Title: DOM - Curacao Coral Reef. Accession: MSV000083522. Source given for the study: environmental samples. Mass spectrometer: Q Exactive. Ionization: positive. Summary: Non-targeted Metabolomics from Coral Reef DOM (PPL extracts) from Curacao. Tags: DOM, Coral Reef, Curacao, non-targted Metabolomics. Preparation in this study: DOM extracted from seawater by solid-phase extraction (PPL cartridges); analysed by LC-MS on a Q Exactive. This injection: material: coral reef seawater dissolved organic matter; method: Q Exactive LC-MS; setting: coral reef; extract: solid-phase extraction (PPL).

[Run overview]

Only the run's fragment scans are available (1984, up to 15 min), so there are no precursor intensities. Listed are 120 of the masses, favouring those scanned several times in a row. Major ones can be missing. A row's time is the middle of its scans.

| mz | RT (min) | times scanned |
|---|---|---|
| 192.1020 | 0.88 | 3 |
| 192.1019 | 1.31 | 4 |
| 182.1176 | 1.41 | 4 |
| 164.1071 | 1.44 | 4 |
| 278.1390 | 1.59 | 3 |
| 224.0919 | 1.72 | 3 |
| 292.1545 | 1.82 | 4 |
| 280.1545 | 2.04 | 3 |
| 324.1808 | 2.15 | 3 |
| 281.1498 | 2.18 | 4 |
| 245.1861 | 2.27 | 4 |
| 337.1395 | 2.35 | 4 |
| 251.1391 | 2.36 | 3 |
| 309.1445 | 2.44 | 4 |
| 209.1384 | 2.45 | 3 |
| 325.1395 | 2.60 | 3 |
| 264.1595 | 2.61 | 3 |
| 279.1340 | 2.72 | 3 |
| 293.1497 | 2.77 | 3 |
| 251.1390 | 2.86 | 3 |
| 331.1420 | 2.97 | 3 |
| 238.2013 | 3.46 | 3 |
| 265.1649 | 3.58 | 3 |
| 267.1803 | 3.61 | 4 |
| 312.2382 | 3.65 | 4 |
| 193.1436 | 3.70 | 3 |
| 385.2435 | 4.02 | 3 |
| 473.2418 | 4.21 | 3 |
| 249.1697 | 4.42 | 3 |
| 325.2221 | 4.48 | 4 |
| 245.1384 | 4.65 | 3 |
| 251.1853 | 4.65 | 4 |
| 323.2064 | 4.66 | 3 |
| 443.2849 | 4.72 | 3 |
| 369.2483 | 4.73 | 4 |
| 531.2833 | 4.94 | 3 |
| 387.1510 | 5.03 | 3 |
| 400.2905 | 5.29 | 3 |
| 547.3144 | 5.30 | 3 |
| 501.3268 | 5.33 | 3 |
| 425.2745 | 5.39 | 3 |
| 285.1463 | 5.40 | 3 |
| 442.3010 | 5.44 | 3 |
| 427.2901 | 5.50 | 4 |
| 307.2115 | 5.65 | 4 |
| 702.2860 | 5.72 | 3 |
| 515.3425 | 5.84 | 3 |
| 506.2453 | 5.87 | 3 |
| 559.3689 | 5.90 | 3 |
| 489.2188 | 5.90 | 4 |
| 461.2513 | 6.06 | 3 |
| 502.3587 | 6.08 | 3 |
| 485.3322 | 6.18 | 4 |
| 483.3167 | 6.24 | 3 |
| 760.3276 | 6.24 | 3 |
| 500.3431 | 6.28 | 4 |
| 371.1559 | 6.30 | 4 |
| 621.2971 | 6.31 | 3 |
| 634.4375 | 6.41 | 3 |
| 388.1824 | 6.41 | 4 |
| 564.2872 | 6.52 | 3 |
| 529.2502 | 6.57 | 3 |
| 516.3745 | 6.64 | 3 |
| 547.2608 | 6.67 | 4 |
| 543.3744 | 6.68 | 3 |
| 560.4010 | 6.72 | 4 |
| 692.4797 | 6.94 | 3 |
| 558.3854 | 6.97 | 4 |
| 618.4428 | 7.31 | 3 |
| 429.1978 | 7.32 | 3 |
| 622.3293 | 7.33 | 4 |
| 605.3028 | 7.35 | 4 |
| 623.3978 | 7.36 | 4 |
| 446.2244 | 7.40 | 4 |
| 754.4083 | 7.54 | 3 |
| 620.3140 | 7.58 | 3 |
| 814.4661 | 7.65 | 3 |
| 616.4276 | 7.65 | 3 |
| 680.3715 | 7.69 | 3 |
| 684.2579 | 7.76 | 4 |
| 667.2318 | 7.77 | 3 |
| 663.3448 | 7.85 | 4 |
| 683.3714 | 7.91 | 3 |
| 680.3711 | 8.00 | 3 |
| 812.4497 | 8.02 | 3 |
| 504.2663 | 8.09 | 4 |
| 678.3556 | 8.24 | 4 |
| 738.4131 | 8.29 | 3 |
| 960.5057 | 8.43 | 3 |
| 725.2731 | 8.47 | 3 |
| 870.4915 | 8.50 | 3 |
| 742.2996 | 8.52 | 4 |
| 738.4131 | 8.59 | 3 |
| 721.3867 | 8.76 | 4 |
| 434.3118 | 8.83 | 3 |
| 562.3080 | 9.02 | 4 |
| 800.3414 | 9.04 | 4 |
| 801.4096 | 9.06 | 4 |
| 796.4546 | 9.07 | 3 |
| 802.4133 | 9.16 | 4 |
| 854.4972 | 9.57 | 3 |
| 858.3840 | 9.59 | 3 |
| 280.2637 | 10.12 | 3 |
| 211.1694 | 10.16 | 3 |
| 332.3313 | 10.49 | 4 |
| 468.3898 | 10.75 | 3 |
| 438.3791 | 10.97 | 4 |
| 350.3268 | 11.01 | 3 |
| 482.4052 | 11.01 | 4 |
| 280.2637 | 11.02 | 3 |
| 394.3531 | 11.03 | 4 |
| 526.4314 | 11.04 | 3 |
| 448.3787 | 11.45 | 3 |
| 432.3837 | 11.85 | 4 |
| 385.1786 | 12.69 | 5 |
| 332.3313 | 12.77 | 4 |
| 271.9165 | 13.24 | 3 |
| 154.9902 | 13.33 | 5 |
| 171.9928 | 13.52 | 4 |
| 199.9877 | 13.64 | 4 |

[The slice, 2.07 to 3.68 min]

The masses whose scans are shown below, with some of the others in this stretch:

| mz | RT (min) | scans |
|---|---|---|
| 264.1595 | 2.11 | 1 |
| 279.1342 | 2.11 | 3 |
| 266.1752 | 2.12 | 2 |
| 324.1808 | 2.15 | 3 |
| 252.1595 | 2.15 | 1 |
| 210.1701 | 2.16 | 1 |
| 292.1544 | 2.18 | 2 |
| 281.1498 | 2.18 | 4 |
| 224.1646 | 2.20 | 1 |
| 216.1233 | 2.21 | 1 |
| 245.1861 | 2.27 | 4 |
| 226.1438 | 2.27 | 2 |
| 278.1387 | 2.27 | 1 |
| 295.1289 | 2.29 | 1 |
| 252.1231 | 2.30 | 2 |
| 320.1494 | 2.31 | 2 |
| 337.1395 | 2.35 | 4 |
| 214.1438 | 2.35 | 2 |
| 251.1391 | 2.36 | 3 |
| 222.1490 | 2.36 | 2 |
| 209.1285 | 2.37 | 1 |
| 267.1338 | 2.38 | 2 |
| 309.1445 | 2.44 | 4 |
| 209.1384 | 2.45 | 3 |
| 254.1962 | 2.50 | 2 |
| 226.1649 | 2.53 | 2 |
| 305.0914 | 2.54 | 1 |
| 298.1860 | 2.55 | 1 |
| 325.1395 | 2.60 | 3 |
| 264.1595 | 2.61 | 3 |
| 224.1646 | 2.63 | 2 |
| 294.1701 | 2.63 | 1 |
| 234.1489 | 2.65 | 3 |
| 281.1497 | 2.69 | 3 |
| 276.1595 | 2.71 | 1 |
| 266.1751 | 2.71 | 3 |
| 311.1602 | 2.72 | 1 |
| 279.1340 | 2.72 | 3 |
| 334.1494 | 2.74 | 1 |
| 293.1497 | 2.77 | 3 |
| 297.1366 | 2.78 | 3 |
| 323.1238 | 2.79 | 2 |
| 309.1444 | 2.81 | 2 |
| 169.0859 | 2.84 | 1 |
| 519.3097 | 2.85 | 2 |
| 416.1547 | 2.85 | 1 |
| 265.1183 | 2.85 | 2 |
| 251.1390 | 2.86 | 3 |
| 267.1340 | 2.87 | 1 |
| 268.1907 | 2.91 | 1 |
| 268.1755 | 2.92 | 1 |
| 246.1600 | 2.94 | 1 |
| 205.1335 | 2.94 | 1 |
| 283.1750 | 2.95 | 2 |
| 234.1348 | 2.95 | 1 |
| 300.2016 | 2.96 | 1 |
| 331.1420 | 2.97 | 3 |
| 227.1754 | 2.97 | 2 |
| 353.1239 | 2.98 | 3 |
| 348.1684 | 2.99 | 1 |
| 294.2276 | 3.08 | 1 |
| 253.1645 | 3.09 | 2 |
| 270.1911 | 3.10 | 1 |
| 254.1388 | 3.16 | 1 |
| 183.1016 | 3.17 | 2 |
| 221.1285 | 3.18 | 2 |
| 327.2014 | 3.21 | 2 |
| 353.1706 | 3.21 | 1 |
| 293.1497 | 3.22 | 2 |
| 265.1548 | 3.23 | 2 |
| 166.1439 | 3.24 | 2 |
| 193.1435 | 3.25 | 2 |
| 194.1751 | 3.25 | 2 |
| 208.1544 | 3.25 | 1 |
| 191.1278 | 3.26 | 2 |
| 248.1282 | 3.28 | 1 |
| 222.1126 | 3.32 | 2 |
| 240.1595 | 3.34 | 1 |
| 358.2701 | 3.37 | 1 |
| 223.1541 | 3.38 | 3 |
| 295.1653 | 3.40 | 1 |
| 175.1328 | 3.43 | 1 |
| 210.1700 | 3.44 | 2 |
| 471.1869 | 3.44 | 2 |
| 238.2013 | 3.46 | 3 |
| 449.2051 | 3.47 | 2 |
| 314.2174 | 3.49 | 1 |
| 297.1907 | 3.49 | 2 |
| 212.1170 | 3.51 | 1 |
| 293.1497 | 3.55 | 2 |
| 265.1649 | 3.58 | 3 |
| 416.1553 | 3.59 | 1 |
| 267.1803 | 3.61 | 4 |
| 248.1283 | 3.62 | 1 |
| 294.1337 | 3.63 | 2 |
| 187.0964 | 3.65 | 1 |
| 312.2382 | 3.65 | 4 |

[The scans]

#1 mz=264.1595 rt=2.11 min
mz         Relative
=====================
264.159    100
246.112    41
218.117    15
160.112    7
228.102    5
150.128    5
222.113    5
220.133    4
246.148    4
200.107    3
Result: Tentative composition C15H22NO3+. This scan alone may not settle the call.

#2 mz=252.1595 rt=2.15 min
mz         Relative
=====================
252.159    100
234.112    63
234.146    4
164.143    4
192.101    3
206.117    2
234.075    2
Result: Tentative composition C14H22NO3+.

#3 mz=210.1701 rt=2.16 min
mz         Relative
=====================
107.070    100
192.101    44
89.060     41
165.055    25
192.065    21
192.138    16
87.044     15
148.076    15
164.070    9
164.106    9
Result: Fragments with one fitting formula: 107.070 C4H11O3+.

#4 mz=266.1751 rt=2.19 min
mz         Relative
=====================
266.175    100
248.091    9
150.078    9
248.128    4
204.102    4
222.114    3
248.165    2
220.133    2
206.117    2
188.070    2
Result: Tentative composition C15H24NO3+.

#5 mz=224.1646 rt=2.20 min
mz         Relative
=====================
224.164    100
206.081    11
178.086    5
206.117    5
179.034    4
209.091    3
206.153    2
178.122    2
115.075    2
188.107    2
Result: The ion is C13H22NO2+. This scan alone may not settle the call.

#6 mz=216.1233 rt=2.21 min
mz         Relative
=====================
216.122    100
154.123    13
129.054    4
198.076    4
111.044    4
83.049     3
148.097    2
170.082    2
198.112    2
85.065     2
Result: C10H18NO4+; most likely C10H17NO4 as [M+H]+. No structure assigned. (p = 0.83).
Annotated peaks: 83.049: C5H7O+; 85.065: C5H9O+; 111.044: C6H7O2+; 129.054: C6H9O3+ (C4H9NO lost); 148.097: C6H14NO3+ (C4H4O lost); 154.123: C9H16NO+ (CH2O3 lost); 170.082: C8H12NO3+ (C2H6O lost); 198.112: C10H16NO3+ (H2O lost); 216.122: precursor

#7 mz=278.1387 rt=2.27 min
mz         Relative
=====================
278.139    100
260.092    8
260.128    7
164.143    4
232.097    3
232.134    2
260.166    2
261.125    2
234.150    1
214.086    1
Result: The ion is C15H20NO4+. (p = 0.96).
Annotated peaks: 164.143: C11H18N+; 214.086: C13H12NO2+; 232.097: C13H14NO3+ (C2H6O lost); 232.134: C14H18NO2+ (CH2O2 lost); 234.150: C14H20NO2+ (CO2 lost); 260.128: C15H18NO3+ (H2O lost); 278.139: precursor

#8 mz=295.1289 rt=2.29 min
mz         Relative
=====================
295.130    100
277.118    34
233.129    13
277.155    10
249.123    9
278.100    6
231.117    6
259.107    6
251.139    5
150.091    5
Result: The ion is C14H19N2O5+. (p = 1.00).
Annotated peaks: 150.091: C9H12NO+; 233.129: C13H17N2O2+ (CH2O3 lost); 249.123: C13H17N2O3+ (CH2O2 lost); 251.139: C13H19N2O3+ (CO2 lost); 259.107: C14H15N2O3+ (2 H2O lost); 277.118: C14H17N2O4+ (H2O lost); 295.130: precursor

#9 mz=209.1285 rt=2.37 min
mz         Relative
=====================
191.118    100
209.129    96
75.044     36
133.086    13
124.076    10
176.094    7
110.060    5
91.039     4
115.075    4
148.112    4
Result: The ion is C11H17N2O2+. (p = 0.97).
Annotated peaks: 75.044: C3H7O2+; 110.060: C6H8NO+ (C5H9NO lost); 115.075: C6H11O2+ (C5H6N2 lost); 124.076: C7H10NO+ (C4H7NO lost); 191.118: C11H15N2O+ (H2O lost); 209.129: precursor

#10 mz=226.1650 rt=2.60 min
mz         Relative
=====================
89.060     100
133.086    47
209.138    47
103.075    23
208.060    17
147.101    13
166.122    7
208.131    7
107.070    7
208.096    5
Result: C9H24NO5+; most likely C9H20O5 as [M+NH4]+. No structure assigned. (p = 0.98).
Annotated peaks: 89.060: C4H9O2+; 103.075: C5H11O2+; 107.070: C4H11O3+; 133.086: C6H13O3+; 147.101: C7H15O3+; 209.138: C9H21O5+ (NH3 lost)

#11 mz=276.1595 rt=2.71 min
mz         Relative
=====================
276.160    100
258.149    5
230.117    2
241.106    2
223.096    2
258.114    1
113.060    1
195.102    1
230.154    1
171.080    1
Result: The ion is C16H22NO3+. (p = 0.99).
Annotated peaks: 113.060: C6H9O2+; 171.080: C12H11O+; 195.102: C11H15O3+ (C5H7N lost); 230.117: C14H16NO2+ (C2H6O lost); 230.154: C15H20NO+ (CH2O2 lost); 258.149: C16H20NO2+ (H2O lost); 276.160: precursor

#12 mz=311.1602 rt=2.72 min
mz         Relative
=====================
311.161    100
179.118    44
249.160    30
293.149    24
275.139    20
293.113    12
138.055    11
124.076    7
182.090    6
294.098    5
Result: Tentative composition C15H23N2O5+. (p = 0.65).
Annotated peaks: 124.076: C7H10NO+; 138.055: C7H8NO2+; 179.118: C10H15N2O+; 249.160: C14H21N2O2+ (CH2O3 lost); 275.139: C15H19N2O3+ (2 H2O lost); 293.149: C15H21N2O4+ (H2O lost); 311.161: precursor

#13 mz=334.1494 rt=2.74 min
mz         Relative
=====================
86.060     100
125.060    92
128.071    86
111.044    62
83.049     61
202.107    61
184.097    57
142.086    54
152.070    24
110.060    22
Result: The ion is C14H24NO8+. (p = 0.91).
Annotated peaks: 83.049: C5H7O+; 111.044: C6H7O2+; 125.060: C7H9O2+; 152.070: C8H10NO2+; 184.097: C9H14NO3+; 202.107: C9H16NO4+

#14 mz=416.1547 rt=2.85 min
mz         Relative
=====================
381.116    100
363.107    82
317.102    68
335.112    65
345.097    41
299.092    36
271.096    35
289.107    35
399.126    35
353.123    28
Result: C18H26NO10+; most likely C18H22O10 as [M+NH4]+. No structure assigned. (p = 0.95).
Annotated peaks: 271.096: C16H15O4+; 289.107: C16H17O5+; 299.092: C17H15O5+; 317.102: C17H17O6+; 335.112: C17H19O7+; 345.097: C18H17O7+; 353.123: C17H21O8+ (CH5NO2 lost); 363.107: C18H19O8+ (2 H2O + NH3 lost)

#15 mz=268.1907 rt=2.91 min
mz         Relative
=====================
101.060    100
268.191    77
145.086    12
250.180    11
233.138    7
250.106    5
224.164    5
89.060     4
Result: The ion is C15H26NO3+. (p = 0.99).
Annotated peaks: 101.060: C5H9O2+; 145.086: C7H13O3+; 224.164: C13H22NO2+ (C2H4O lost); 250.180: C15H24NO2+ (H2O lost); 268.191: precursor

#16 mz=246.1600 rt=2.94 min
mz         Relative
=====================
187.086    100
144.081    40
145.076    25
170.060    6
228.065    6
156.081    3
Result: The ion is C14H20N3O+. (p = 0.98).
Annotated peaks: 144.081: C10H10N+; 145.076: C9H9N2+; 187.086: C11H11N2O+ (C3H9N lost)

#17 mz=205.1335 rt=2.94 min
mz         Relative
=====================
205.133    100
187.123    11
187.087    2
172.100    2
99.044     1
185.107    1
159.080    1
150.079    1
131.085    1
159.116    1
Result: The ion is C12H17N2O+. (p = 0.99).
Annotated peaks: 131.085: C10H11+ (C2H6N2O lost); 159.080: C11H11O+ (CH6N2 lost); 172.100: C11H12N2+•; 187.123: C12H15N2+ (H2O lost); 205.133: precursor

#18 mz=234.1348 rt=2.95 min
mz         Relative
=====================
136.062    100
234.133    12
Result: C11H16N5O+; most likely C11H15N5O as [M+H]+. No structure assigned. (p = 0.90). Likely class: Imidazopyrimidines.
Annotated peaks: 136.062: C5H6N5+ (C6H10O lost); 234.133: precursor
Possible structures for C11H15N5O [M+H]+ (probability): [(1R,3S)-3-(6-aminopurin-9-yl)cyclopentyl]methanol, Nc1ncnc2c1ncn2C1CCC(CO)C1: 0.28; none of these: 0.72

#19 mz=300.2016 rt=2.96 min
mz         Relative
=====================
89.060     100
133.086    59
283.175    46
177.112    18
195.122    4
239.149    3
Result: C12H26O7, seen as [M+NH4]+; assigned to Hexaethylene glycol, OCCOCCOCCOCCOCCOCCO. (p = 0.95). Likely class: Organooxygen compounds.
Annotated peaks: 89.060: C4H9O2+ from *CCOCCO; 133.086: C6H13O3+ from *CCOCCOCCO; 283.175: C12H27O7+ (NH3 lost)
Possible structures for C12H26O7 [M+NH4]+ (probability): Hexaethylene glycol, OCCOCCOCCOCCOCCOCCO: 0.95; none of these: 0.05

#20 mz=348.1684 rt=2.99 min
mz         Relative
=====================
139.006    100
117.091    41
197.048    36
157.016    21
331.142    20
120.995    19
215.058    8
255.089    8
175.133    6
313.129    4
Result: C12H30NO8S+; most likely C12H26O8S as [M+NH4]+. No structure assigned. (p = 0.94).
Annotated peaks: 117.091: C6H13O2+; 120.995: C3H5O3S+; 139.006: C3H7O4S+; 157.016: C3H9O5S+; 175.133: C9H19O3+; 215.058: C6H15O6S+; 255.089: C9H19O6S+; 331.142: C12H27O8S+ (NH3 lost)
Possible structures for C12H26O8S [M+NH4]+ (probability): CC(O)COC(C)COC(C)COCC(O)CS(=O)(=O)O (in silico): 0.05; CC(CO)OCC(C)OCC(C)OCC(O)CS(=O)(=O)O (in silico): 0.05; none of these: 0.90

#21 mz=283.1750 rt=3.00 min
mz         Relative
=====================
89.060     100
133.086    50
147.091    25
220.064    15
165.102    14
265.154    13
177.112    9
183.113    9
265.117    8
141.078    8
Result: Elutes with scan 19, and together they fit one molecule, C12H26O7, as [M+NH4]+ there and [M+H]+ here. Without that clue: Fragments with one fitting formula: 165.102 C9H13N2O+, 147.091 C9H11N2+, 133.086 C6H13O3+, 89.060 C4H9O2+. Possible markers: 133.086 (polyethylene glycol unit), 89.060 (polyethylene glycol unit). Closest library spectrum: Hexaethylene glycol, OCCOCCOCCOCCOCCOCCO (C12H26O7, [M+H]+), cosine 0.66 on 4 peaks; too weak to name it.

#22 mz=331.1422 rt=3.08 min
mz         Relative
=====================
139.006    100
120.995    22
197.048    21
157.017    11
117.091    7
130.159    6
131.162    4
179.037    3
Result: Comes out with scan 20, and the two masses fit one molecule, C12H26O8S, as [M+NH4]+ there and [M+H]+ here. The ion is then C12H27O8S+.
Annotated peaks: 117.091: C6H13O2+; 120.995: C3H5O3S+; 139.006: C3H7O4S+; 157.017: C3H9O5S+; 197.048: C6H13O5S+
Possible structures for C12H26O8S [M+H]+ (probability): CC(O)COC(C)COC(C)COCC(O)CS(=O)(=O)O (in silico): 0.06; CC(CO)OCC(C)OCC(C)OCC(O)CS(=O)(=O)O (in silico): 0.06; none of these: 0.88

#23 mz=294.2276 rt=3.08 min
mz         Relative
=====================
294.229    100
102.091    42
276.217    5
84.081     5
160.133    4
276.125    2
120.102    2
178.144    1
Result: C14H32NO5+; most likely C14H31NO5 as [M+H]+. No structure assigned. (p = 0.94).
Annotated peaks: 84.081: C5H10N+; 102.091: C5H12NO+; 120.102: C5H14NO2+; 160.133: C8H18NO2+; 276.217: C14H30NO4+ (H2O lost); 294.229: precursor

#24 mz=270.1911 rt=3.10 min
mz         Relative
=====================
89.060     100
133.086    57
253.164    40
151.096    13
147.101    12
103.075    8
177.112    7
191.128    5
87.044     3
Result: C11H28NO6+; most likely C11H24O6 as [M+NH4]+. No structure assigned. (p = 0.98). Likely class: Organooxygen compounds.
Annotated peaks: 89.060: C4H9O2+; 103.075: C5H11O2+; 133.086: C6H13O3+; 147.101: C7H15O3+; 151.096: C6H15O4+; 177.112: C8H17O4+; 191.128: C9H19O4+; 253.164: C11H25O6+ (NH3 lost)
Possible structures for C11H24O6 [M+NH4]+ (probability): CC(CO)OCCOCCOCCOCCO (in silico): 0.10; CC(O)COCCOCCOCCOCCO: 0.10; 2,5,8,11,14-Pentaoxahexadecan-16-ol, COCCOCCOCCOCCOCCO: 0.07; none of these: 0.73

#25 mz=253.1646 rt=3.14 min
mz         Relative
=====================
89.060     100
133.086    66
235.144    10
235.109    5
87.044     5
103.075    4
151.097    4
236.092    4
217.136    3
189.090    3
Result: Elutes with scan 24, and the two masses fit one molecule, C11H24O6, as [M+NH4]+ there and [M+H]+ here. That would make the ion C11H25O6+.
Annotated peaks: 87.044: C4H7O2+; 89.060: C4H9O2+; 103.075: C5H11O2+; 133.086: C6H13O3+

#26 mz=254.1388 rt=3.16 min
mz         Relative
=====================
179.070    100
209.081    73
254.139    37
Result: The ion is C13H20NO4+. (p = 0.97).
Annotated peaks: 179.070: C10H11O3+ (C3H9NO lost); 209.081: C11H13O4+ (C2H7N lost); 254.139: precursor

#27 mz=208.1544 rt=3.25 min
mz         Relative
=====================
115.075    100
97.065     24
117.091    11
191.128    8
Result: C9H22NO4+; most likely C9H18O4 as [M+NH4]+. No structure assigned. (p = 0.98).
Annotated peaks: 97.065: C6H9O+; 115.075: C6H11O2+; 117.091: C6H13O2+ (C3H9NO2 lost); 191.128: C9H19O4+ (NH3 lost)

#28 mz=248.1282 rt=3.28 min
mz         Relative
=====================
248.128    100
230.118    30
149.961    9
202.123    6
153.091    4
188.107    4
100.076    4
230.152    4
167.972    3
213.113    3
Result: The ion is C14H18NO3+. (p = 1.00).
Annotated peaks: 100.076: C5H10NO+; 153.091: C9H13O2+ (C5H5NO lost); 188.107: C12H14NO+ (C2H4O2 lost); 202.123: C13H16NO+ (CH2O2 lost); 230.118: C14H16NO2+ (H2O lost); 248.128: precursor

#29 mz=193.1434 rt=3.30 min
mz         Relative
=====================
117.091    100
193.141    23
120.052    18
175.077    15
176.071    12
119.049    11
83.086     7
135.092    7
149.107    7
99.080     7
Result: C9H21O4+; most likely C9H20O4 as [M+H]+. No structure assigned. (p = 0.93). Likely class: Organooxygen compounds.
Annotated peaks: 83.086: C6H11+; 99.080: C6H11O+; 117.091: C6H13O2+ (C3H8O2 lost); 193.141: precursor
Possible structures for C9H20O4 [M+H]+ (probability): 3-[3-(3-hydroxypropoxy)propoxy]propan-1-ol, OCCCOCCCOCCCO: 0.06; 1-[2-(2-hydroxypropoxy)propoxy]propan-2-ol, CC(O)COCC(C)OCC(C)O: 0.06; 2-[2-(2-hydroxypropoxy)propoxy]propan-1-ol, CC(O)COC(C)COC(C)CO: 0.04; 2-[1-(2-hydroxypropoxy)propan-2-yloxy]propan-1-ol, CC(O)COCC(C)OC(C)CO: 0.04; none of these: 0.80

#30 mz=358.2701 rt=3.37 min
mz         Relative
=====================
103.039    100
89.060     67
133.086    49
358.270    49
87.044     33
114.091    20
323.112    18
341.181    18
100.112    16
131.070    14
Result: C18H36N3O4+; most likely C18H35N3O4 as [M+H]+. No structure assigned. (p = 0.95).
Annotated peaks: 87.044: C4H7O2+; 100.112: C6H14N+; 103.039: C4H7O3+; 114.091: C6H12NO+; 131.070: C6H11O3+; 358.270: precursor
Possible structures for C18H35N3O4 [M+H]+ (probability): 6-[6-(6-aminohexanoylamino)hexanoylamino]hexanoic acid, NCCCCCC(=O)NCCCCCC(=O)NCCCCCC(=O)O: 0.50; none of these: 0.50

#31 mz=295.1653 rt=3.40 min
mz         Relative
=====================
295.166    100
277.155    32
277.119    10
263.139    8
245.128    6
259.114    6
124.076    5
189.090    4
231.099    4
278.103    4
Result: The ion is C15H23N2O4+. (p = 0.98).
Annotated peaks: 124.076: C7H10NO+; 245.128: C14H17N2O2+; 263.139: C14H19N2O3+ (CH4O lost); 277.155: C15H21N2O3+ (H2O lost); 295.166: precursor

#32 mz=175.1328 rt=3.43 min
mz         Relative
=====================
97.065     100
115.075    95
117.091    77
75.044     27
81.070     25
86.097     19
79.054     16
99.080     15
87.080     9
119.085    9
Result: Best formula C9H18O3 as [M+H]+; not identified further.
Annotated peaks: 75.044: C3H7O2+; 79.054: C6H7+; 81.070: C6H9+; 87.080: C5H11O+ (C4H8O2 lost); 97.065: C6H9O+; 99.080: C6H11O+ (C3H8O2 lost); 115.075: C6H11O2+ (C3H8O lost); 117.091: C6H13O2+ (C3H6O lost)

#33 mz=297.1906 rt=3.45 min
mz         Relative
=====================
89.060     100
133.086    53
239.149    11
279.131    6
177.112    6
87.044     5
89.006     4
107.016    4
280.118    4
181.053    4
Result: C13H29O7+; most likely C13H28O7 as [M+H]+. No structure assigned. (p = 0.99). Likely class: Organooxygen compounds.
Annotated peaks: 87.044: C4H7O2+; 89.060: C4H9O2+; 133.086: C6H13O3+; 177.112: C8H17O4+; 239.149: C10H23O6+ (C3H6O lost)

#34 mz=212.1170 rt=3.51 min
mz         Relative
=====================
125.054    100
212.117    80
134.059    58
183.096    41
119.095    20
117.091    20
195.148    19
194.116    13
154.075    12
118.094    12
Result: Fragments with one fitting formula: 117.091 C6H13O2+.

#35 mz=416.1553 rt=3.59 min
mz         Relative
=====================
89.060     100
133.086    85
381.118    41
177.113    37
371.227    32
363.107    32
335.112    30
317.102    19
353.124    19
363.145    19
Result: C18H26NO10+; most likely C18H22O10 as [M+NH4]+. No structure assigned. (p = 0.98).
Annotated peaks: 89.060: C4H9O2+; 133.086: C6H13O3+; 317.102: C17H17O6+; 335.112: C17H19O7+; 353.124: C17H21O8+ (CH5NO2 lost); 363.107: C18H19O8+ (2 H2O + NH3 lost); 381.118: C18H21O9+ (H2O + NH3 lost)

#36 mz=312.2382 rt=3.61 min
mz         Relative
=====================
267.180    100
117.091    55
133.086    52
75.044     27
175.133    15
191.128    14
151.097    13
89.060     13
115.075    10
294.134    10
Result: C14H34NO6+; most likely C14H30O6 as [M+NH4]+. No structure assigned. (p = 0.93).
Annotated peaks: 75.044: C3H7O2+; 89.060: C4H9O2+; 115.075: C6H11O2+; 117.091: C6H13O2+; 133.086: C6H13O3+; 151.097: C6H15O4+; 267.180: C12H27O6+ (C2H7N lost)

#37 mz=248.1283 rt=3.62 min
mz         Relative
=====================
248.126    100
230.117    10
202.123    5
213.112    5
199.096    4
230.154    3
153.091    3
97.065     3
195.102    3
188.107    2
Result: Precursor loses H2O to 230.117, CH2O2 to 202.123, C2H4O2 to 188.107. Fragments with one fitting formula: 97.065 C6H9O+.

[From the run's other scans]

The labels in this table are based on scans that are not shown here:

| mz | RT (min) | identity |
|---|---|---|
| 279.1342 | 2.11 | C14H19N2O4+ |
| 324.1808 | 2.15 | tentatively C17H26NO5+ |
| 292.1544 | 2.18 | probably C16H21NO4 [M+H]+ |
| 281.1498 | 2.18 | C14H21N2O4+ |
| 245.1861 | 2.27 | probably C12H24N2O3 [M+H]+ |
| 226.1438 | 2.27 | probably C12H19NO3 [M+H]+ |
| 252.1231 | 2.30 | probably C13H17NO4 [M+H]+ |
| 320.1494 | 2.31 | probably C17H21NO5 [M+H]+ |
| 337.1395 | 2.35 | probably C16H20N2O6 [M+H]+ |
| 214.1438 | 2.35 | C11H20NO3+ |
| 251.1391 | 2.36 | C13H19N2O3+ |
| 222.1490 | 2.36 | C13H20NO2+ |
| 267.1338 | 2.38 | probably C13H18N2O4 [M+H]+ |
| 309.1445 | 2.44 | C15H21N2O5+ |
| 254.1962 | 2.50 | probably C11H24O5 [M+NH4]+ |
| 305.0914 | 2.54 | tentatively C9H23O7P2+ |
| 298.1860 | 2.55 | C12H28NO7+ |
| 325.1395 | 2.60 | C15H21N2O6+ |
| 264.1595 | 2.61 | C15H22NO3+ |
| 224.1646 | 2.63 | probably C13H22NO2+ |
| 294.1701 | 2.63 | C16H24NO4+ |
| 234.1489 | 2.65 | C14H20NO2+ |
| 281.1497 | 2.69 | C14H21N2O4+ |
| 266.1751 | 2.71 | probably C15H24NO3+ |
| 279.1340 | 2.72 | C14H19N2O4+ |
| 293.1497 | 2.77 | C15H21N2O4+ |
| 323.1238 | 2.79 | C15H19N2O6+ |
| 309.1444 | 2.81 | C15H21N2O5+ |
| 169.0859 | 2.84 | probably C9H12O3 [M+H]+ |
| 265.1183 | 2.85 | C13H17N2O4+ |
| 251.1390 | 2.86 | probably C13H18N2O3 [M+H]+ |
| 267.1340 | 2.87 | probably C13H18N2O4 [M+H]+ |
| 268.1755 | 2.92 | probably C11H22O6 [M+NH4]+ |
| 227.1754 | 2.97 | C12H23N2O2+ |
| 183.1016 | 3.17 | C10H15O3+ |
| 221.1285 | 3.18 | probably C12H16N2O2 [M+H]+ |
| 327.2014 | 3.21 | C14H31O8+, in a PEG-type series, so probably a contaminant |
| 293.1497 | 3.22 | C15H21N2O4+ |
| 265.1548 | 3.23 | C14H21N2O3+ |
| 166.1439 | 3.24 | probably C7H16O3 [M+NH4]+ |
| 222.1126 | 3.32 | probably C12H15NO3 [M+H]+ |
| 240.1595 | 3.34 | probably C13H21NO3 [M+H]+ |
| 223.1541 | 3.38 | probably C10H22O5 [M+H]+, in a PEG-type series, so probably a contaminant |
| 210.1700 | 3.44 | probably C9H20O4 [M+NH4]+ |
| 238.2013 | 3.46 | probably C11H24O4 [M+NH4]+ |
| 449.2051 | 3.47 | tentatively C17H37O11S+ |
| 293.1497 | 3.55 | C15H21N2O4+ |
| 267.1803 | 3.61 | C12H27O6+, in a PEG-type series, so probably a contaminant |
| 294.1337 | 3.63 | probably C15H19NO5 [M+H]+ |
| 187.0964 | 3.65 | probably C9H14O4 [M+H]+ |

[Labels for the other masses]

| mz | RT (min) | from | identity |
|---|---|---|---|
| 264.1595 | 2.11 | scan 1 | tentatively C15H22NO3+ |
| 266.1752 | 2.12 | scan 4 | tentatively C15H24NO3+ |
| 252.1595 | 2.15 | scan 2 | tentatively C14H22NO3+ |
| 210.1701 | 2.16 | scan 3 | unlabelled |
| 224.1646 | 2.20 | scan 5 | probably C13H22NO2+ |
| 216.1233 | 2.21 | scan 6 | probably C10H17NO4 [M+H]+ |
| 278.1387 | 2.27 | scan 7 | C15H20NO4+ |
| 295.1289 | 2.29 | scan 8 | C14H19N2O5+ |
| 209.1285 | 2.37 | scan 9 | C11H17N2O2+ |
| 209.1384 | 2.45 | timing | probably [M+H]+ of the molecule that gives 226.1649 (C9H20O5) |
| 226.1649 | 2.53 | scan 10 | probably C9H20O5 [M+NH4]+ |
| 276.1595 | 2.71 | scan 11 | C16H22NO3+ |
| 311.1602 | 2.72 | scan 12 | tentatively C15H23N2O5+ |
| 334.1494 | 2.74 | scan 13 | C14H24NO8+ |
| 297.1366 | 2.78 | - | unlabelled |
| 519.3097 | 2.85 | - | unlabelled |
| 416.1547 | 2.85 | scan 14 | probably C18H22O10 [M+NH4]+ |
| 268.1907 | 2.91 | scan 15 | C15H26NO3+ |
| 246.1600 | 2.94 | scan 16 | C14H20N3O+ |
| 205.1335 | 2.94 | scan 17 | C12H17N2O+ |
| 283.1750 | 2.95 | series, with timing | probably [M+H]+ of the molecule that gives 300.2016 (Hexaethylene glycol), usually a lab contaminant |
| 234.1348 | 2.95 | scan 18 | probably C11H15N5O [M+H]+ |
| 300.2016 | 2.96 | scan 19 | Hexaethylene glycol, C12H26O7 [M+NH4]+, usually a lab contaminant |
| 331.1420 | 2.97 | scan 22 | probably C12H26O8S [M+H]+ |
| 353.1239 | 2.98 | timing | probably [M+Na]+ of the molecule that gives 331.1420 (C12H26O8S) |
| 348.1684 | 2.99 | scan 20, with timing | probably [M+NH4]+ of the molecule that gives 331.1420 (C12H26O8S) |
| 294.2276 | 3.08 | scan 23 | probably C14H31NO5 [M+H]+ |
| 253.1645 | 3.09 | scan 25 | probably C11H24O6 [M+H]+, in a PEG-type series, so probably a contaminant |
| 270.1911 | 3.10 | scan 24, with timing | probably [M+NH4]+ of the molecule that gives 253.1645 (C11H24O6), in a PEG-type series, so probably a contaminant |
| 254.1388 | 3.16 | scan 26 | C13H20NO4+ |
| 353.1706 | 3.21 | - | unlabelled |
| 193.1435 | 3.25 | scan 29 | probably C9H20O4 [M+H]+ |
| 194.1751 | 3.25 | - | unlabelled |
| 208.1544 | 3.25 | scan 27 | probably C9H18O4 [M+NH4]+ |
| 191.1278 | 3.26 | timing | probably [M+H]+ of the molecule that gives 208.1544 (C9H18O4) |
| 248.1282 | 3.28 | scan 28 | C14H18NO3+ |
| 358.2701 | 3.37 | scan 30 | probably C18H35N3O4 [M+H]+ |
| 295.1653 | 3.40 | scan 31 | C15H23N2O4+ |
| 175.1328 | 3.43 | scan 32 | probably C9H18O3 [M+H]+ |
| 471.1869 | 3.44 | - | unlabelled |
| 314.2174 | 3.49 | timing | probably [M+NH4]+ of the molecule that gives 297.1907 (C13H28O7), in a PEG-type series, so probably a contaminant |
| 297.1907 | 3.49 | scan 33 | probably C13H28O7 [M+H]+, in a PEG-type series, so probably a contaminant |
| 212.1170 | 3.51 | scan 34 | unlabelled |
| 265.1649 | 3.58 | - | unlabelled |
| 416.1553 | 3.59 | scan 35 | probably C18H22O10 [M+NH4]+ |
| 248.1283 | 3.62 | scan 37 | unlabelled |
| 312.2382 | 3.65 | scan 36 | probably C14H30O6 [M+NH4]+ |

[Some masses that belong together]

- At 2.53 min, 2 masses probably come from one molecule, C9H20O5: 226.1649 [M+NH4]+ and 209.1384 [M+H]+.
- At 2.96 min, 2 masses probably come from one molecule, Hexaethylene glycol (C12H26O7), usually a lab contaminant: 300.2016 [M+NH4]+ and 283.1750 [M+H]+.
- At 2.97 min, 3 masses probably come from one molecule, C12H26O8S: 331.1420 [M+H]+, 353.1239 [M+Na]+ and 348.1684 [M+NH4]+.
- At 3.09 min, 2 masses probably come from one molecule, C11H24O6, in a PEG-type series, so probably a contaminant: 253.1645 [M+H]+ and 270.1911 [M+NH4]+.
- At 3.25 min, 2 masses probably come from one molecule, C9H18O4: 208.1544 [M+NH4]+ and 191.1278 [M+H]+.
- At 3.49 min, 2 masses probably come from one molecule, C13H28O7, in a PEG-type series, so probably a contaminant: 297.1907 [M+H]+ and 314.2174 [M+NH4]+.